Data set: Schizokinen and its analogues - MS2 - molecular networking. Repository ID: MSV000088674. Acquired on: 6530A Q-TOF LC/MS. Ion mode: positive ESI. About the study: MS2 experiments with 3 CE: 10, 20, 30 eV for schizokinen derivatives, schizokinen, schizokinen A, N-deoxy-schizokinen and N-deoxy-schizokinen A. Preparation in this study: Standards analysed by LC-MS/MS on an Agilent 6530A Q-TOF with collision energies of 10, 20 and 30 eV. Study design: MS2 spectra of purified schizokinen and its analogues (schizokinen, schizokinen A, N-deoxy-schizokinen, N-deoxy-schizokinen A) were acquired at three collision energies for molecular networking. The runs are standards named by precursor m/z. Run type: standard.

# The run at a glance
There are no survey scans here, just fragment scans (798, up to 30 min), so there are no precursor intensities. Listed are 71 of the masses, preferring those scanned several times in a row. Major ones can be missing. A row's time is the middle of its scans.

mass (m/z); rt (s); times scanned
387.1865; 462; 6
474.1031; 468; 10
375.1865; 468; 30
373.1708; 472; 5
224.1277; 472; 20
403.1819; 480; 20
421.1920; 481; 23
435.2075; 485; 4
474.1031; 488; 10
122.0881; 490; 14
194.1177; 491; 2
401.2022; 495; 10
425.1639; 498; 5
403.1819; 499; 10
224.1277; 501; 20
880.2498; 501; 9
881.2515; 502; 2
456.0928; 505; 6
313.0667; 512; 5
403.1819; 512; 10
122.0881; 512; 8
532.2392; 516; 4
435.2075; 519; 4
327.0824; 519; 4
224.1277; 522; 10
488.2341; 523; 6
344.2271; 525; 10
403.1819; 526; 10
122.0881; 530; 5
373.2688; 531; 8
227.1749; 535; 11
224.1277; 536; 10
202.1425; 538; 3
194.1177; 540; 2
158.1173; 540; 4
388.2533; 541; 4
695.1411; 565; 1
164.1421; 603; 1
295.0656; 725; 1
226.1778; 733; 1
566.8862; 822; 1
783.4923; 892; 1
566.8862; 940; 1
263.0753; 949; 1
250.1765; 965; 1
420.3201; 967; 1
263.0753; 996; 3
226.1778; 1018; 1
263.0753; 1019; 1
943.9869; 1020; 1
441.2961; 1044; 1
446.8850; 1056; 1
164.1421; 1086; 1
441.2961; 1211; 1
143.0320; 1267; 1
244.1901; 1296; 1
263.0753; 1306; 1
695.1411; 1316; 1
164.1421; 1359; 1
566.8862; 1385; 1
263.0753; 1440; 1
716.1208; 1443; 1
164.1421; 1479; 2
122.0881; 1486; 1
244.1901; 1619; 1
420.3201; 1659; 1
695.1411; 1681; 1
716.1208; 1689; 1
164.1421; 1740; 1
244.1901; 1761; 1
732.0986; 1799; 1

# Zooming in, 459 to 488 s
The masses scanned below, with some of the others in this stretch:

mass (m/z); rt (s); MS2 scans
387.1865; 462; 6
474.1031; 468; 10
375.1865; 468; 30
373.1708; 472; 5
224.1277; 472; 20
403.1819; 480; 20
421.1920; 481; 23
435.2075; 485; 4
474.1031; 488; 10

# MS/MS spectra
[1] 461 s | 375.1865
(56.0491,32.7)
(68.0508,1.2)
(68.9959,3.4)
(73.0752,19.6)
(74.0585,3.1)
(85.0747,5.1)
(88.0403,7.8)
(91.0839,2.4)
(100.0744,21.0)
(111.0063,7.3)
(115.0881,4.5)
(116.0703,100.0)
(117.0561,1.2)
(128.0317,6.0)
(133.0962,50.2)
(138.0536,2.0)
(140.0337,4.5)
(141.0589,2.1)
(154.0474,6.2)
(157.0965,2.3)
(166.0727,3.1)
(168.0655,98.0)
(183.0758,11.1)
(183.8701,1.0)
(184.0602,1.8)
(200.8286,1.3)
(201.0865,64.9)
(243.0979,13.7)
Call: Ion C15H27N4O7+, likely [M+H]+ of C15H26N4O7; structure open. Confidence 0.97.
Ranked candidates for C15H26N4O7 [M+H]+: CC(=O)N(O)CCCNC(=O)CC(=O)CC(=O)NCCCN(O)C(C)=O (in silico) 0.22 | not listed 0.78
Peak formulas, by exact mass: 56.0491 C3H6N+ | 73.0752 C3H9N2+ | 85.0747 C4H9N2+ | 100.0744 C5H10NO+ | 111.0063 C5H3O3+ | 116.0703 C5H10NO2+ | 133.0962 C5H13N2O2+ | 140.0337 C6H6NO3+ | 168.0655 C8H10NO3+ | 183.0758 C8H11N2O3+ | 201.0865 C8H13N2O4+ | 243.0979 C13H13N3O2+•

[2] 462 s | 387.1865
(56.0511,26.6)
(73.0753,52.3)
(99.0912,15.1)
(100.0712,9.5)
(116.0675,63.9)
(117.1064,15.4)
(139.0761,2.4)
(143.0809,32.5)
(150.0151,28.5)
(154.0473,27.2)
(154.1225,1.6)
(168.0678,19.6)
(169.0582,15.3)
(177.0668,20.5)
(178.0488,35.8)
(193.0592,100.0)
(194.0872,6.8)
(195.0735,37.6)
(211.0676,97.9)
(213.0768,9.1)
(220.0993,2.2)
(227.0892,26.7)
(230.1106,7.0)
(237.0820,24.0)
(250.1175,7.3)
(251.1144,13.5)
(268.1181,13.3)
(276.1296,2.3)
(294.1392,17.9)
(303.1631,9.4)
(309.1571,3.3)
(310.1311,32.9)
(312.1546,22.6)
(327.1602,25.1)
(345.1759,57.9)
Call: Tentative composition C16H27N4O7+. This scan alone may not settle the call. Confidence 0.73.
Peak formulas, by exact mass: 73.0753 C3H9N2+ | 99.0912 C5H11N2+ | 143.0809 C6H11N2O2+ | 168.0678 C11H8N2+• | 178.0488 C9H8NO3+ | 193.0592 C9H9N2O3+ | 237.0820 C6H13N4O6+ | 250.1175 C12H16N3O3+ | 251.1144 C13H17NO4+• | 312.1546 C14H22N3O5+ loss of C2H5NO2 | 345.1759 C14H25N4O6+ loss of C2H2O

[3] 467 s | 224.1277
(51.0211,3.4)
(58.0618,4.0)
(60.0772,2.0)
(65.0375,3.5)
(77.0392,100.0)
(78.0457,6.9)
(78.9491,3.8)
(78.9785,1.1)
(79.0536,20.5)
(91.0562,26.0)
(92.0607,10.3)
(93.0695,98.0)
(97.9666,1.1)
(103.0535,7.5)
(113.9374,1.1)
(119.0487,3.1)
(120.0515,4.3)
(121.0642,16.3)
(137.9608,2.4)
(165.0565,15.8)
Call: Ion formula C12H18NO3+; adduct and structure open. This scan alone may not settle the call. Confidence 0.98.
Ranked candidates for C12H18NO3 [M]+: tyrosine betaine, C[N+](C)(C)C(Cc1ccc(O)cc1)C(=O)O 0.09 | C[N+](C)(C)CC(OC(=O)O)c1ccccc1 (in silico) 0.04 | not listed 0.87
Peak formulas, by exact mass: 79.0536 C6H7+ | 93.0695 C7H9+ | 103.0535 C8H7+ | 121.0642 C8H9O+

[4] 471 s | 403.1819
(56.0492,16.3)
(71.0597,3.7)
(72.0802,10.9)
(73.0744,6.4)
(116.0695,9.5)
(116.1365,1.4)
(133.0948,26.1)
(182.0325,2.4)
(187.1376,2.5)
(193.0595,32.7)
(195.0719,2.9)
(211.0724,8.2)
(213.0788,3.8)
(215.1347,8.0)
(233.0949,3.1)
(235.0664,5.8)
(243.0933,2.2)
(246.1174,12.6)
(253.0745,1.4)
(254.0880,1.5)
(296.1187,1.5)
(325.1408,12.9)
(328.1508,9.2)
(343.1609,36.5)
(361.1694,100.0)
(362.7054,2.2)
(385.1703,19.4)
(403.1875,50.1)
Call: Precursor loses H2O to 385.1703, C2H2O to 361.1694, C2H4O2 to 343.1609. Small ions: 116.0695 C5H10NO2+, 72.0802 C4H10N+, 56.0492 C3H6N+.

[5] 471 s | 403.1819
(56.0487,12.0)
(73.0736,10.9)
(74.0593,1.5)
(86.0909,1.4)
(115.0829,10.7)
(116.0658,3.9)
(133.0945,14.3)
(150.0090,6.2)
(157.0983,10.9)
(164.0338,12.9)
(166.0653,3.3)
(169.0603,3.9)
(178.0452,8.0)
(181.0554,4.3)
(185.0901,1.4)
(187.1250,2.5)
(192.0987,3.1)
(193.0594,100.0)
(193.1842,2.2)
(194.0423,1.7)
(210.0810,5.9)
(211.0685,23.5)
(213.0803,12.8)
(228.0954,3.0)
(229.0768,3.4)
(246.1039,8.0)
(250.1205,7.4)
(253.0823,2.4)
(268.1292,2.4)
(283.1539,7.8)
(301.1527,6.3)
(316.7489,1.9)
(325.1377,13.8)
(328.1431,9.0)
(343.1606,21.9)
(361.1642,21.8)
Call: Tentatively CC(=O)N(O)CCCNC(=O)CC1(O)CC(=O)N(CCCN(O)C(C)=O)C1=O or a related isomer (C16H26N4O8, [M+H]+). This scan alone may not settle the call. Confidence 0.51.
Ranked candidates: CC(=O)N(O)CCCNC(=O)CC1(O)CC(=O)N(CCCN(O)C(C)=O)C1=O as [M+H]+ 0.39 | Schizokinen, CC(=O)N(O)CCCNC(=O)CC(O)(CC(=O)NCCCN(O)C(C)=O)C(=O)O as [M+H-H2O]+ 0.25 | not listed 0.36
Peak formulas, by exact mass: 56.0487 C3H6N+ | 164.0338 C8H6NO3+ | 178.0452 C4H8N3O5+ | 193.0594 C9H9N2O3+ | 325.1377 C15H21N2O6+ loss of CH6N2O2 | 343.1606 C14H23N4O6+ loss of C2H4O2

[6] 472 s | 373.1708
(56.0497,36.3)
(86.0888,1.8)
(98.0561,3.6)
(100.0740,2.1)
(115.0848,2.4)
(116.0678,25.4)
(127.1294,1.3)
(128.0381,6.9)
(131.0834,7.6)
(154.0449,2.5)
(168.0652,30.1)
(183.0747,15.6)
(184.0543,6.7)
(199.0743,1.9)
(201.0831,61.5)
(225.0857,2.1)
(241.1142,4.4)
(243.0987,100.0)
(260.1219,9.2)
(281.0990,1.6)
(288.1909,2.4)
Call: Small ions: 168.0652 C8H10NO3+, 56.0497 C3H6N+.

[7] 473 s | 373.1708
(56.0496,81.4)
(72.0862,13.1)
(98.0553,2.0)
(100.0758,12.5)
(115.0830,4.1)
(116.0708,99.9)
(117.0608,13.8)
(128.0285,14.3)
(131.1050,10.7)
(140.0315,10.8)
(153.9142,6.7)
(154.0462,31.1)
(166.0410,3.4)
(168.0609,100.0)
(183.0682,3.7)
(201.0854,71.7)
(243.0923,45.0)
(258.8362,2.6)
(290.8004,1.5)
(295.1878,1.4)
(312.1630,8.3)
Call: Small ions: 116.0708 C5H10NO2+, 100.0758 C5H10NO+, 56.0496 C3H6N+. Candidate ion formulas, none certain: C15H25N4O7+ 0.09.

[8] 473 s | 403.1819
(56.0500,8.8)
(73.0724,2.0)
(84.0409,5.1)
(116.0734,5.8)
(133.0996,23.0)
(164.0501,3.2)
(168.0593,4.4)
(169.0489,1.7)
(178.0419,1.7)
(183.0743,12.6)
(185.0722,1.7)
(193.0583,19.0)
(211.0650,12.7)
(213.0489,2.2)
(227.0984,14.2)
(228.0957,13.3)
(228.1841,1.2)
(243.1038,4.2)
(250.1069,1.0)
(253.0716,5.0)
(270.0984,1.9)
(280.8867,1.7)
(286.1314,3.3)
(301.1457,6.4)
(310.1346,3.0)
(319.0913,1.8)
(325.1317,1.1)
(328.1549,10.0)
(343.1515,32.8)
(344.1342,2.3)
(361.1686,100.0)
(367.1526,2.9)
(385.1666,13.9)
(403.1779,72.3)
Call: Tentative composition C16H27N4O8+. Confidence 0.58.
Ranked candidates: CC(=O)N(O)CCCNC(=O)CC1(O)CC(=O)N(CCCN(O)C(C)=O)C1=O as [M+H]+ 0.38 | Schizokinen, CC(=O)N(O)CCCNC(=O)CC(O)(CC(=O)NCCCN(O)C(C)=O)C(=O)O as [M+H-H2O]+ 0.13 | not listed 0.49
Peak formulas, by exact mass: 56.0500 C3H6N+ | 133.0996 C10H13+ | 227.0984 C5H15N4O6+ | 228.0957 C9H14N3O4+ | 361.1686 C14H25N4O7+ loss of C2H2O | 403.1779 C16H27N4O8+ precursor

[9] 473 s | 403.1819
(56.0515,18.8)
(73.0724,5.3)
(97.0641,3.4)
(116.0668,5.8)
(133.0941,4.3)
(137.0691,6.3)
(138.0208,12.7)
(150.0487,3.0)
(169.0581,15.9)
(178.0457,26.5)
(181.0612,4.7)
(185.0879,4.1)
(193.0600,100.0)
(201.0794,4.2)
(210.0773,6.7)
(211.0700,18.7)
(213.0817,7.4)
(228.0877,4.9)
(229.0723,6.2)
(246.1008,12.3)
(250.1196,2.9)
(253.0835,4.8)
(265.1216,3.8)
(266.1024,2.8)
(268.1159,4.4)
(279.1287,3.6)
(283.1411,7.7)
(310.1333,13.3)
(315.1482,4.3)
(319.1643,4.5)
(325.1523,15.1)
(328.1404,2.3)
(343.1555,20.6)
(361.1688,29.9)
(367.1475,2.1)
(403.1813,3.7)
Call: Ion C16H27N4O8+, likely [M+H]+ of C16H26N4O8; structure open. Confidence 0.84.
Ranked candidates: CC(=O)N(O)CCCNC(=O)CC1(O)CC(=O)N(CCCN(O)C(C)=O)C1=O as [M+H]+ 0.50 | Schizokinen, CC(=O)N(O)CCCNC(=O)CC(O)(CC(=O)NCCCN(O)C(C)=O)C(=O)O as [M+H-H2O]+ 0.25 | not listed 0.25
Peak formulas, by exact mass: 178.0457 C4H8N3O5+ | 193.0600 C9H9N2O3+ | 211.0700 C9H11N2O4+ | 213.0817 C4H13N4O6+ | 268.1159 C13H18NO5+ | 315.1482 C9H23N4O8+ loss of C7H4 | 361.1688 C14H25N4O7+ loss of C2H2O | 403.1813 C16H27N4O8+ precursor

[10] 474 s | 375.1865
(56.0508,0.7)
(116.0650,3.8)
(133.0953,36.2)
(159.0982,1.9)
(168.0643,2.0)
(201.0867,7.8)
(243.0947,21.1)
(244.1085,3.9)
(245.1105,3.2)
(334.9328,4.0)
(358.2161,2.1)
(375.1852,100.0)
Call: Tentative composition C15H27N4O7+. This scan alone may not settle the call.

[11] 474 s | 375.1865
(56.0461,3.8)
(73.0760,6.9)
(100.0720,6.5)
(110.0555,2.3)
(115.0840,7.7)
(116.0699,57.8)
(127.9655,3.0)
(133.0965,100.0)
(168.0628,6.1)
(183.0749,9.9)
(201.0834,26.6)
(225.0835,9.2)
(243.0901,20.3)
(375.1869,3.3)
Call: Ion C15H27N4O7+, likely [M+H]+ of C15H26N4O7; structure open. Confidence 0.80.
Ranked candidates for C15H26N4O7 [M+H]+: CC(=O)N(O)CCCNC(=O)CC(=O)CC(=O)NCCCN(O)C(C)=O (in silico) 0.17 | bis[(2R)-2,5-diaminopentanoyl] 2-oxopentanedioate, NCCCC(N)C(=O)OC(=O)CCC(=O)C(=O)OC(=O)C(N)CCCN 0.03 | not listed 0.80
Peak formulas, by exact mass: 73.0760 C3H9N2+ | 116.0699 C5H10NO2+ | 133.0965 C5H13N2O2+ | 183.0749 C8H11N2O3+ | 375.1869 C15H27N4O7+ precursor

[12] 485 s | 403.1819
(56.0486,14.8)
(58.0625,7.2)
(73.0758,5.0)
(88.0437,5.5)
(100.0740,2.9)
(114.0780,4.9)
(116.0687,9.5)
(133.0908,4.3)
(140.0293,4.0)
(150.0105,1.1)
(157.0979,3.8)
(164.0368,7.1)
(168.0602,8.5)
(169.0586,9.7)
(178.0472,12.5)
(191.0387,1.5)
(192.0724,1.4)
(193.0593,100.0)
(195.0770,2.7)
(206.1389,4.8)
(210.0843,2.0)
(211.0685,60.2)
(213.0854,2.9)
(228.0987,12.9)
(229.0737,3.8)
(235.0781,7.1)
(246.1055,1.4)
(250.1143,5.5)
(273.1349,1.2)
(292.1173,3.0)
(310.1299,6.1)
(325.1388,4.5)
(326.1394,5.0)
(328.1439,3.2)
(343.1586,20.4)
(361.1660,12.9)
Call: Tentatively CC(=O)N(O)CCCNC(=O)CC1(O)CC(=O)N(CCCN(O)C(C)=O)C1=O or a related isomer (C16H26N4O8, [M+H]+). This scan alone may not settle the call. Confidence 0.51.
Ranked candidates: CC(=O)N(O)CCCNC(=O)CC1(O)CC(=O)N(CCCN(O)C(C)=O)C1=O as [M+H]+ 0.39 | Schizokinen, CC(=O)N(O)CCCNC(=O)CC(O)(CC(=O)NCCCN(O)C(C)=O)C(=O)O as [M+H-H2O]+ 0.25 | not listed 0.36
Peak formulas, by exact mass: 56.0486 C3H6N+ | 73.0758 C3H9N2+ | 168.0602 C3H10N3O5+ | 193.0593 C9H9N2O3+ | 228.0987 C11H16O5+• | 325.1388 C15H21N2O6+ loss of CH6N2O2 | 343.1586 C14H23N4O6+ loss of C2H4O2

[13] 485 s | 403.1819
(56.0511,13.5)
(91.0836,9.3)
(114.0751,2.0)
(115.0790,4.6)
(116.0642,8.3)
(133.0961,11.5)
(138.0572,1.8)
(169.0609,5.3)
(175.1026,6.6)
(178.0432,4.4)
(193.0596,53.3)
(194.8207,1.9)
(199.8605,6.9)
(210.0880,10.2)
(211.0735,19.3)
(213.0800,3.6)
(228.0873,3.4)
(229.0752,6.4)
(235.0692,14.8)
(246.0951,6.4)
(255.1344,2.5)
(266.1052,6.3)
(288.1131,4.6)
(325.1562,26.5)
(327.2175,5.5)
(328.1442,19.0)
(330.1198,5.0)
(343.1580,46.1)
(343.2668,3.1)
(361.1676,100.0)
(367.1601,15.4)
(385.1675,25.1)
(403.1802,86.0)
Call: Ion formula C16H27N4O8+; adduct and structure open. This scan alone may not settle the call.

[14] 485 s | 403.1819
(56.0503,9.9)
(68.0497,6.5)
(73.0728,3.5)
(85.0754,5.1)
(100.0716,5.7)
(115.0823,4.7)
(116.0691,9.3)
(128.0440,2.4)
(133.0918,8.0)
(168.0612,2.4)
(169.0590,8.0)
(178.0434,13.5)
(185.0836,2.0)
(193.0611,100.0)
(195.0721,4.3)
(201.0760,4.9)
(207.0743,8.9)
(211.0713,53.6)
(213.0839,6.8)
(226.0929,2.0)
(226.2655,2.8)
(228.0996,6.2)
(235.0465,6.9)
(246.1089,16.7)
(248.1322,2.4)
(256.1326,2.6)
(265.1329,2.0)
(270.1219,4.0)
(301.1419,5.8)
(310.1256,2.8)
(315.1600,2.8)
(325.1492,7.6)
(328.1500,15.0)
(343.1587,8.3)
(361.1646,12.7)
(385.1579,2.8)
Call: Ion formula C16H27N4O8+; adduct and structure open. This scan alone may not settle the call.

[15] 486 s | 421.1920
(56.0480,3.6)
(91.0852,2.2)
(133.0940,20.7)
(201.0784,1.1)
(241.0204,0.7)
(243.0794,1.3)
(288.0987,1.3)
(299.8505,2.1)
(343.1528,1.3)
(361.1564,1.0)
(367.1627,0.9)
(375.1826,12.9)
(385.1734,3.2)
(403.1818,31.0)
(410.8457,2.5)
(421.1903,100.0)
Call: Ion formula C16H29N4O9+; adduct and structure open. This scan alone may not settle the call.

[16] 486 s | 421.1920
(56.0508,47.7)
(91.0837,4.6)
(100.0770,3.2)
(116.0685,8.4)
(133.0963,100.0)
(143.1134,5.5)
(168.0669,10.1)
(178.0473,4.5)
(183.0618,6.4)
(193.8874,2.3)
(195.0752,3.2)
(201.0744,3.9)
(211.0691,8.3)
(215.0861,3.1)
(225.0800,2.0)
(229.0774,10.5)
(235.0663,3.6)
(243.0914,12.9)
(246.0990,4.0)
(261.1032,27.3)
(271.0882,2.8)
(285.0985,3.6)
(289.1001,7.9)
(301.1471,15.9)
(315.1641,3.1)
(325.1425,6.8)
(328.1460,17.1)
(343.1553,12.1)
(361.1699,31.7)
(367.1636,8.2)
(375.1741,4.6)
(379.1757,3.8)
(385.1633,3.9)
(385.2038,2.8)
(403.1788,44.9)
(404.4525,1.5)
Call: Likely Schizokinen, CC(=O)N(O)CCCNC(=O)CC(O)(CC(=O)NCCCN(O)C(C)=O)C(=O)O or a close isomer (C16H28N4O9, [M+H]+). Confidence 0.79. Likely class: Fatty Acyls.
Ranked candidates for C16H28N4O9 [M+H]+: Schizokinen, CC(=O)N(O)CCCNC(=O)CC(O)(CC(=O)NCCCN(O)C(C)=O)C(=O)O 0.41 | CC(=O)N(O)CCCNC(=O)CC(O)(CC(=O)O)C(=O)NCCCN(O)C(C)=O (in silico) 0.05 | not listed 0.54
Peak formulas, by exact mass: 133.0963 C5H13N2O2+ | 168.0669 C11H8N2+• | 229.0774 C4H13N4O7+ | 243.0914 C5H15N4O7+ | 261.1032 C5H17N4O8+ | 301.1471 C11H25O9+ | 361.1699 C14H25N4O7+ loss of C2H4O2 | 403.1788 C16H27N4O8+ loss of H2O

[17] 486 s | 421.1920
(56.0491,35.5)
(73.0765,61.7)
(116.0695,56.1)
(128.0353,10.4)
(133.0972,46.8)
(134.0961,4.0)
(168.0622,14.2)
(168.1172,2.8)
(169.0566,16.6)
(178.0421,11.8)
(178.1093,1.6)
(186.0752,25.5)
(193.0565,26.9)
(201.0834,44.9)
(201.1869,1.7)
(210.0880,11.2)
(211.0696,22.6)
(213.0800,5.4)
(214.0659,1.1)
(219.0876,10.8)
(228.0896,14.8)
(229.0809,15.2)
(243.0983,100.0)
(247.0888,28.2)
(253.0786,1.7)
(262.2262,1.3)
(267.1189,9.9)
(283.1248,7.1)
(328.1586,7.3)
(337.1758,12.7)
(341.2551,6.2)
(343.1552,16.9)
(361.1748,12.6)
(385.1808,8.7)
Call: Likely Schizokinen, CC(=O)N(O)CCCNC(=O)CC(O)(CC(=O)NCCCN(O)C(C)=O)C(=O)O (C16H28N4O9, [M+H]+). Confidence 0.72. Likely class: Fatty Acyls.
Ranked candidates for C16H28N4O9 [M+H]+: Schizokinen, CC(=O)N(O)CCCNC(=O)CC(O)(CC(=O)NCCCN(O)C(C)=O)C(=O)O 0.72 | CC(=O)N(O)CCCNC(=O)CC(O)(CC(=O)O)C(=O)NCCCN(O)C(C)=O (in silico) 0.05 | not listed 0.23
Peak formulas, by exact mass: 56.0491 C3H6N+ | 73.0765 C3H9N2+ | 116.0695 C5H10NO2+ from *CCCN(O)C(C)=O | 133.0972 C5H13N2O2+ from *NCCCN(O)C(C)=O | 186.0752 C8H12NO4+ | 193.0565 C4H9N4O5+ | 211.0696 C9H11N2O4+ | 229.0809 C9H13N2O5+ | 243.0983 C13H13N3O2+• | 328.1586 C12H26NO9+ loss of C4H3N3

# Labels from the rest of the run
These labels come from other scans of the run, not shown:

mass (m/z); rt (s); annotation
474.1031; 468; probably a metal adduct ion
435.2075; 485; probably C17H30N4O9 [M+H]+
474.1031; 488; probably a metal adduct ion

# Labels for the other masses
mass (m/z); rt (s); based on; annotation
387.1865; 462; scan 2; tentatively C16H27N4O7+
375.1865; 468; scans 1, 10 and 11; probably C15H26N4O7 [M+H]+
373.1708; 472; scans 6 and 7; unknown
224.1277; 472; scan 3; probably C12H18NO3+
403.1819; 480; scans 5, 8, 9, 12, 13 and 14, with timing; tentatively CC(=O)N(O)CCCNC(=O)CC1(O)CC(=O)N(CCCN(O)C(C)=O)C1=O or an isomer, C16H26N4O8 [M+H]+, though it may just be [M+H-H2O]+ of the molecule that gives 421.1920 (likely Schizokinen or an isomer)
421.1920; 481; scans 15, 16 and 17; likely Schizokinen or an isomer, C16H28N4O9 [M+H]+